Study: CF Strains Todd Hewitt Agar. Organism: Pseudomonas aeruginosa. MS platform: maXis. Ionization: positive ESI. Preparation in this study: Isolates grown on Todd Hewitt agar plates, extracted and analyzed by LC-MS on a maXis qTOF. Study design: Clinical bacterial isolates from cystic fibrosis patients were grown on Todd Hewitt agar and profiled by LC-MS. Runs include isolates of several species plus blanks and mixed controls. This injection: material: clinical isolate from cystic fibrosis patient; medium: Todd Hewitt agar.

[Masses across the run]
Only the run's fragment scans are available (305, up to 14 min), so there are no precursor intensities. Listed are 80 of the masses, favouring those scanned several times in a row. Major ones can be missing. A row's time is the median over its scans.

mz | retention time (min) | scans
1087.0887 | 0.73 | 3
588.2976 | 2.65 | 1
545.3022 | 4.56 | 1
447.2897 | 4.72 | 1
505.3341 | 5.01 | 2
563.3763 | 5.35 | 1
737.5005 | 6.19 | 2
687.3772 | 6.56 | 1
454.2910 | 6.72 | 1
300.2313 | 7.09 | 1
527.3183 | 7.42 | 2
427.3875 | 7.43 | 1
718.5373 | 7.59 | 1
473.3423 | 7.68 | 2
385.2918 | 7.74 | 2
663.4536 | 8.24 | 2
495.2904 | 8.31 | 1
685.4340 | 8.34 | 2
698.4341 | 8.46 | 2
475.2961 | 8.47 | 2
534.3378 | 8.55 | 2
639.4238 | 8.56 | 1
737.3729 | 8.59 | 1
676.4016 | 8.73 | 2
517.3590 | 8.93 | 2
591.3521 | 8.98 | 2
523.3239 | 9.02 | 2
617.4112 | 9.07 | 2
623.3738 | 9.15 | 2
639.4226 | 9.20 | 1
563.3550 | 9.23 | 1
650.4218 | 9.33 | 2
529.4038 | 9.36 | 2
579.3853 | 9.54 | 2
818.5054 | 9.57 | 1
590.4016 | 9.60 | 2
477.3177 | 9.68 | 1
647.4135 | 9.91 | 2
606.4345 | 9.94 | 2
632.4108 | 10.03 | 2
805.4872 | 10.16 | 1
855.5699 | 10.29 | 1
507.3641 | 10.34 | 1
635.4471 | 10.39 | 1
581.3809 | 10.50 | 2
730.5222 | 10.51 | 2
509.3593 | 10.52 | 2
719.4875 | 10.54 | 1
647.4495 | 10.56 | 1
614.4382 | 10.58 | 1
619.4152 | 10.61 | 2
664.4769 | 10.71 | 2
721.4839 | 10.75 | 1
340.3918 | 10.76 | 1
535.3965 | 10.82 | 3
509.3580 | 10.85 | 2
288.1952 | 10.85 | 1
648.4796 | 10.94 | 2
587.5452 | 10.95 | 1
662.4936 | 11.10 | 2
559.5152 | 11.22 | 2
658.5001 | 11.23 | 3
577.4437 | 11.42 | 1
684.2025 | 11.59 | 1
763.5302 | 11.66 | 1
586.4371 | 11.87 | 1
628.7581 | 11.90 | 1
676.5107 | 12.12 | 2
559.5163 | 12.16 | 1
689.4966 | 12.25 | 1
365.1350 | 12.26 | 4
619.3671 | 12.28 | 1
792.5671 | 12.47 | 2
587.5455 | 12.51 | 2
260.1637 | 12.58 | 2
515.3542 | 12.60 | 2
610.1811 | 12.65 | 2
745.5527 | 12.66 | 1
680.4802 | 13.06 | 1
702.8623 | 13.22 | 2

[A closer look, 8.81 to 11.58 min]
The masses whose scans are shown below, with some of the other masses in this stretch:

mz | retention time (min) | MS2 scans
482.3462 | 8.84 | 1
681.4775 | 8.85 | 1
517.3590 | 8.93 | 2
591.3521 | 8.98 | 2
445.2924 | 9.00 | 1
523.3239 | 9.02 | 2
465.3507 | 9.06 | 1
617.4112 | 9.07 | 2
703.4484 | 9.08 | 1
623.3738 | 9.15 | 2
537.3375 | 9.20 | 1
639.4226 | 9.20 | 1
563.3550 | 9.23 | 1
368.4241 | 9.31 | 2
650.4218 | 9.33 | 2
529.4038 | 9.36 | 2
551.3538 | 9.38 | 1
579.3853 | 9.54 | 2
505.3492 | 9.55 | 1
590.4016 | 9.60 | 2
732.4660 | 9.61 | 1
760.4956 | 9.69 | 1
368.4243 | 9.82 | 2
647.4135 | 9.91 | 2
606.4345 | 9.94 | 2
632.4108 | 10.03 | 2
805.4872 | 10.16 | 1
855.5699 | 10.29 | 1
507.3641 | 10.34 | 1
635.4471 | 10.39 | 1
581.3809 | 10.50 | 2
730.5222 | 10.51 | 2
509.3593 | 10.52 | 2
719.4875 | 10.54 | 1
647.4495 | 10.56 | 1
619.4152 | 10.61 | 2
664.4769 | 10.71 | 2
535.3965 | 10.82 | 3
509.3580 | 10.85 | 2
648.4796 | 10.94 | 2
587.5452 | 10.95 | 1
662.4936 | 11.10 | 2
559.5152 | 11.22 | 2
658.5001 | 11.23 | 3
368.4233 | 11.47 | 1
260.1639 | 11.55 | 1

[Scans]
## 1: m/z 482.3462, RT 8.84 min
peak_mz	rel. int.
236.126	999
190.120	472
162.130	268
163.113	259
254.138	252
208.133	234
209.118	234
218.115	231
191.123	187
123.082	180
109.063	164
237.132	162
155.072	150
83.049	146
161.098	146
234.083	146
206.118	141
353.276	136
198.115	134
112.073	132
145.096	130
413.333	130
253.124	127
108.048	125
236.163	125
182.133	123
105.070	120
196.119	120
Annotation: By mass alone: 145.096 C6H13N2O2+, 105.070 C8H9+. No confident formula. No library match.

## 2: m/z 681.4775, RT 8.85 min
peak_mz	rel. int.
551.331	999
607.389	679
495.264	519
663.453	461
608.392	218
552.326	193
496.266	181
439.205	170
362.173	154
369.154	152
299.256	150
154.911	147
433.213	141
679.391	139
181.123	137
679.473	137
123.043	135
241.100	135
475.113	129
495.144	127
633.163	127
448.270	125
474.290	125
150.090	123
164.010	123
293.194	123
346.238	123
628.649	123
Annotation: [M+NH4]+ of C42H63O4P; best candidate, uncertain: Tris(2,4-di-tert-butylphenyl)phosphate, CC(C)(C)c1ccc(OP(=O)(Oc2ccc(C(C)(C)C)cc2C(C)(C)C)Oc2ccc(C(C)(C)C)cc2C(C)(C)C)c(C(C)(C)C)c1. What was isolated is the M+1 isotope of that ion.

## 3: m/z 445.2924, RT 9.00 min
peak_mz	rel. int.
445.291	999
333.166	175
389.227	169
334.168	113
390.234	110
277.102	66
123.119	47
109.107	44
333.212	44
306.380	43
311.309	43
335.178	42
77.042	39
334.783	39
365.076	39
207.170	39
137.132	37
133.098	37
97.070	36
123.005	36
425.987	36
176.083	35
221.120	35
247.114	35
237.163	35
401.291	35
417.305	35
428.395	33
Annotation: Tentative composition C25H42NaO5+. Another ion of the same compound would help confirm this.

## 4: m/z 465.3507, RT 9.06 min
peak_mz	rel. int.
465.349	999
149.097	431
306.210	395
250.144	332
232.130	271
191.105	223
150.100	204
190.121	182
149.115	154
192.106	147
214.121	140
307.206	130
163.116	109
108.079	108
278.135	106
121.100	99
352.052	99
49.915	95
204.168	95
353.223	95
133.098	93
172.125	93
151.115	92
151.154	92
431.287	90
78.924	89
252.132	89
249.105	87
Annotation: By mass alone: 149.097 C10H13O+, 121.100 C9H13+. No confident formula. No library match.

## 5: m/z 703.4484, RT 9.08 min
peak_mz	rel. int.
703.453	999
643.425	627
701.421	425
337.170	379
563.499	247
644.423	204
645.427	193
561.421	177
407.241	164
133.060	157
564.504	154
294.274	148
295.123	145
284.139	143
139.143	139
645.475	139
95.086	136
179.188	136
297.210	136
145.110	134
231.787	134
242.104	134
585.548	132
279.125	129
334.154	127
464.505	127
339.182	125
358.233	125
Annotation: Precursor loses C2H4O2 to 643.425. By mass alone: 95.086 C7H11+. No confident formula. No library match.

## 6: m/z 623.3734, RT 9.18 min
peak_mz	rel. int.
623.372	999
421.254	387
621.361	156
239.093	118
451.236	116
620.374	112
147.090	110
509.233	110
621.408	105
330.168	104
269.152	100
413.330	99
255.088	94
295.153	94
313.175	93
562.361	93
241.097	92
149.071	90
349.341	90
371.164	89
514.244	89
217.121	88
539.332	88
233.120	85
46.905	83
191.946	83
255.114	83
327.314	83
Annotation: No confident formula. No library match.

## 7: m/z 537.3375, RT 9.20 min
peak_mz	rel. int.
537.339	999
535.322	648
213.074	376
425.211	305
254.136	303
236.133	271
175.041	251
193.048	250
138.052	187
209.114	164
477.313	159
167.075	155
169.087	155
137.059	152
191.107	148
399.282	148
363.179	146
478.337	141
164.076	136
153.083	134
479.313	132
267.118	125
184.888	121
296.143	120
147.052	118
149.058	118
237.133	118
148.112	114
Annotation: Precursor loses C2H4O2 to 477.313. By mass alone: 148.112 C10H14N+. No confident formula. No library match.

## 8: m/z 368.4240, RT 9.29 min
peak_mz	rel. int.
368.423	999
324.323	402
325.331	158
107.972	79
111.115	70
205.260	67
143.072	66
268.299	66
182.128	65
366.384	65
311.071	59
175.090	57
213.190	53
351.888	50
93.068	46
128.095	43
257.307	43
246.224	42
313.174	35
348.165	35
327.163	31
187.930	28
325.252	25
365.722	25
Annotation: Tentative composition C25H54N+. A better scan would help confirm this.

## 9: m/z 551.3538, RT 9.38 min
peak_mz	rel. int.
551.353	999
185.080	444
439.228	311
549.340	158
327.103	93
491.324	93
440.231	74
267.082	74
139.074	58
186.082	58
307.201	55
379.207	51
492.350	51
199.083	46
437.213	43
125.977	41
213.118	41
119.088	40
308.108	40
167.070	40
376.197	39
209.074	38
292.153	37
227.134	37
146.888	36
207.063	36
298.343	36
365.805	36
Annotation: C29H52NaO8+; most likely C29H52O8 as [M+Na]+. No structure assigned. A better scan would help confirm this.
Fragment ions:
  139.074 = C8H11O2+
  167.070 = C9H11O3+
  185.080 = C9H13O4+
  267.082 = C11H16NaO6+
  327.103 = C13H20NaO8+
  379.207 = C19H32NaO6+
  437.213 = C21H34NaO8+
  439.228 = C21H36NaO8+
  551.353 = C29H52NaO8+ (precursor)

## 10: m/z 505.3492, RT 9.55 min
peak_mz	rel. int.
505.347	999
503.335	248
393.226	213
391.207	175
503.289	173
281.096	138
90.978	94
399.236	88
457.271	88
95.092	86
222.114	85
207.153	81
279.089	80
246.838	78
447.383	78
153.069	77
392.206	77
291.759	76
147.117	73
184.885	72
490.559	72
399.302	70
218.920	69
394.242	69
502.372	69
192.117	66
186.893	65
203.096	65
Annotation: By mass alone: 147.117 C11H15+. No confident formula. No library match.

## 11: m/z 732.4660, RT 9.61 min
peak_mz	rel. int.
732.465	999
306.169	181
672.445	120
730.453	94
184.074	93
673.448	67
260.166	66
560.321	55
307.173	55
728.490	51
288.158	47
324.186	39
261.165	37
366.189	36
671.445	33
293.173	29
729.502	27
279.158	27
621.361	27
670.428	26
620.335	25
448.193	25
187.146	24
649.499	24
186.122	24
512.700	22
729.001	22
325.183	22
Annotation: Precursor loses C2H4O2 to 672.445. No confident formula. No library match.

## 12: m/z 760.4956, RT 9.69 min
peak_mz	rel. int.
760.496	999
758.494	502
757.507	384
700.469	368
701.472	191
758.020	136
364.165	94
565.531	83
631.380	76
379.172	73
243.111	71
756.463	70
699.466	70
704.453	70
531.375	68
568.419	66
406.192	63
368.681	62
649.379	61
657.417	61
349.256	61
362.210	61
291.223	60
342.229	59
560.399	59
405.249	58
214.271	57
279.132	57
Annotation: Precursor loses C2H4O2 to 700.469. No confident formula. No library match.

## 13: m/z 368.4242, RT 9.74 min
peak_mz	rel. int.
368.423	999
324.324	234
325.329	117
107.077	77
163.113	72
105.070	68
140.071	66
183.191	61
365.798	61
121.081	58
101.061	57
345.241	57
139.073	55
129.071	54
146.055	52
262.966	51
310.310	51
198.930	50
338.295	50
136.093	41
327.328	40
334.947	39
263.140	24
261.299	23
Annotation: Tentative composition C25H54N+. A better scan would help confirm this.

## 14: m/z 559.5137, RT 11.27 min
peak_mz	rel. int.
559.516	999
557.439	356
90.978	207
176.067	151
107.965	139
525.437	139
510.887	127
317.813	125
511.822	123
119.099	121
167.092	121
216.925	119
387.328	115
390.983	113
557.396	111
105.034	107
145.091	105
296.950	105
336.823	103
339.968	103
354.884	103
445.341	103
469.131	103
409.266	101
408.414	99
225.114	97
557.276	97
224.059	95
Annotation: Tentative composition C34H68N2NaO2+. Another ion of the same compound would help confirm this.

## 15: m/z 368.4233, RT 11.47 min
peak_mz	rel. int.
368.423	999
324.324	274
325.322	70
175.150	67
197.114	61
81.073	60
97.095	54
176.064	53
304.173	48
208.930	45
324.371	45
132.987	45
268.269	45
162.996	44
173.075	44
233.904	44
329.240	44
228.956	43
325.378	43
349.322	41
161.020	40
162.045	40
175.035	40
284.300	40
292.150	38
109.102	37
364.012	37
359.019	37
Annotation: Tentative composition C25H54N+. A better scan would help confirm this.

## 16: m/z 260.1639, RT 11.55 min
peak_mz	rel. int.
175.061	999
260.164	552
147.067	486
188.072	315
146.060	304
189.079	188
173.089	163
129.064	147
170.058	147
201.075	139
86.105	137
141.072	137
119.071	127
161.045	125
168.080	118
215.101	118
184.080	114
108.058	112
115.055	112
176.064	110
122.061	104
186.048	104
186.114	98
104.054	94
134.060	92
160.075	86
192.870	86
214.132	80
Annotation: Likely 2-heptyl-3-hydroxy-4(1H)-Quinolone, CCCCCCCc1nc2ccccc2c(O)c1O or a close isomer (C16H21NO2, [M+H]+).
Fragment ions:
  134.060 = C8H8NO+
  146.060 = C9H8NO+
  160.075 = C10H10NO+
  188.072 = C11H10NO2+ (loss of C5H12)
  260.164 = C16H22NO2+ (precursor)
Possible structures for C16H21NO2 [M+H]+ (probability):
  2-heptyl-3-hydroxy-4(1H)-Quinolone, CCCCCCCc1nc2ccccc2c(O)c1O 0.43
  none of these 0.57

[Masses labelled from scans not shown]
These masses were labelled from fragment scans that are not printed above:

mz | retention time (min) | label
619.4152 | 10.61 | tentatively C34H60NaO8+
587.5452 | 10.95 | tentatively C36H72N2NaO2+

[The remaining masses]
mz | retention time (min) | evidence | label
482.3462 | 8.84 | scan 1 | unlabelled
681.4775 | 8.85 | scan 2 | perhaps an isotope peak of C42H67NO4P+
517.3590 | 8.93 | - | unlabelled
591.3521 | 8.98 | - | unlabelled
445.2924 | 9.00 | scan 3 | tentatively C25H42NaO5+
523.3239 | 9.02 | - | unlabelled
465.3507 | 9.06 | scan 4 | unlabelled
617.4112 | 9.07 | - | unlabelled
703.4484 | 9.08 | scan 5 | unlabelled
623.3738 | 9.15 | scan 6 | unlabelled
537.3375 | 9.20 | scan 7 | unlabelled
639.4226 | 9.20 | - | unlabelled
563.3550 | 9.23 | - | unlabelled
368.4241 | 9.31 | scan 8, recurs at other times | tentatively C25H54N+ (perhaps background, or a peak's tail)
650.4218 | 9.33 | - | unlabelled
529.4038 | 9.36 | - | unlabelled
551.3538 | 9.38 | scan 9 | probably C29H52O8 [M+Na]+
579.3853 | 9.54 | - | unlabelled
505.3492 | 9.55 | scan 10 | unlabelled
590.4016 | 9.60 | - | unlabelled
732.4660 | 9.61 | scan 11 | unlabelled
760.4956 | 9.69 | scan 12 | unlabelled
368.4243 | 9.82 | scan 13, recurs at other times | tentatively C25H54N+ (perhaps background, or a peak's tail)
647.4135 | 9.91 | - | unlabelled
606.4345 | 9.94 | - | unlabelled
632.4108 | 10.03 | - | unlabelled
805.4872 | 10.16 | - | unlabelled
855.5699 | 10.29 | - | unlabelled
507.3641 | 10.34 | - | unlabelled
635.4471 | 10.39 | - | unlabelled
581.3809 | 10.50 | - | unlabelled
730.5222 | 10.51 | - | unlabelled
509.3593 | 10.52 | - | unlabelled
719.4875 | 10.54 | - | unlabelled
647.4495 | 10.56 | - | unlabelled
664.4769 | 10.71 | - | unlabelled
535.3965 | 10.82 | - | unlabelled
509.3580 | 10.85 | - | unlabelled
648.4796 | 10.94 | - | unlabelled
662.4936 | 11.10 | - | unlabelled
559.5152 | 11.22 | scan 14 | tentatively C34H68N2NaO2+
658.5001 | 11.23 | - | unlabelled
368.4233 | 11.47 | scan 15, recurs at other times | tentatively C25H54N+ (perhaps background, or a peak's tail)
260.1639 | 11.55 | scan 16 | likely 2-heptyl-3-hydroxy-4(1H)-Quinolone or an isomer, C16H21NO2 [M+H]+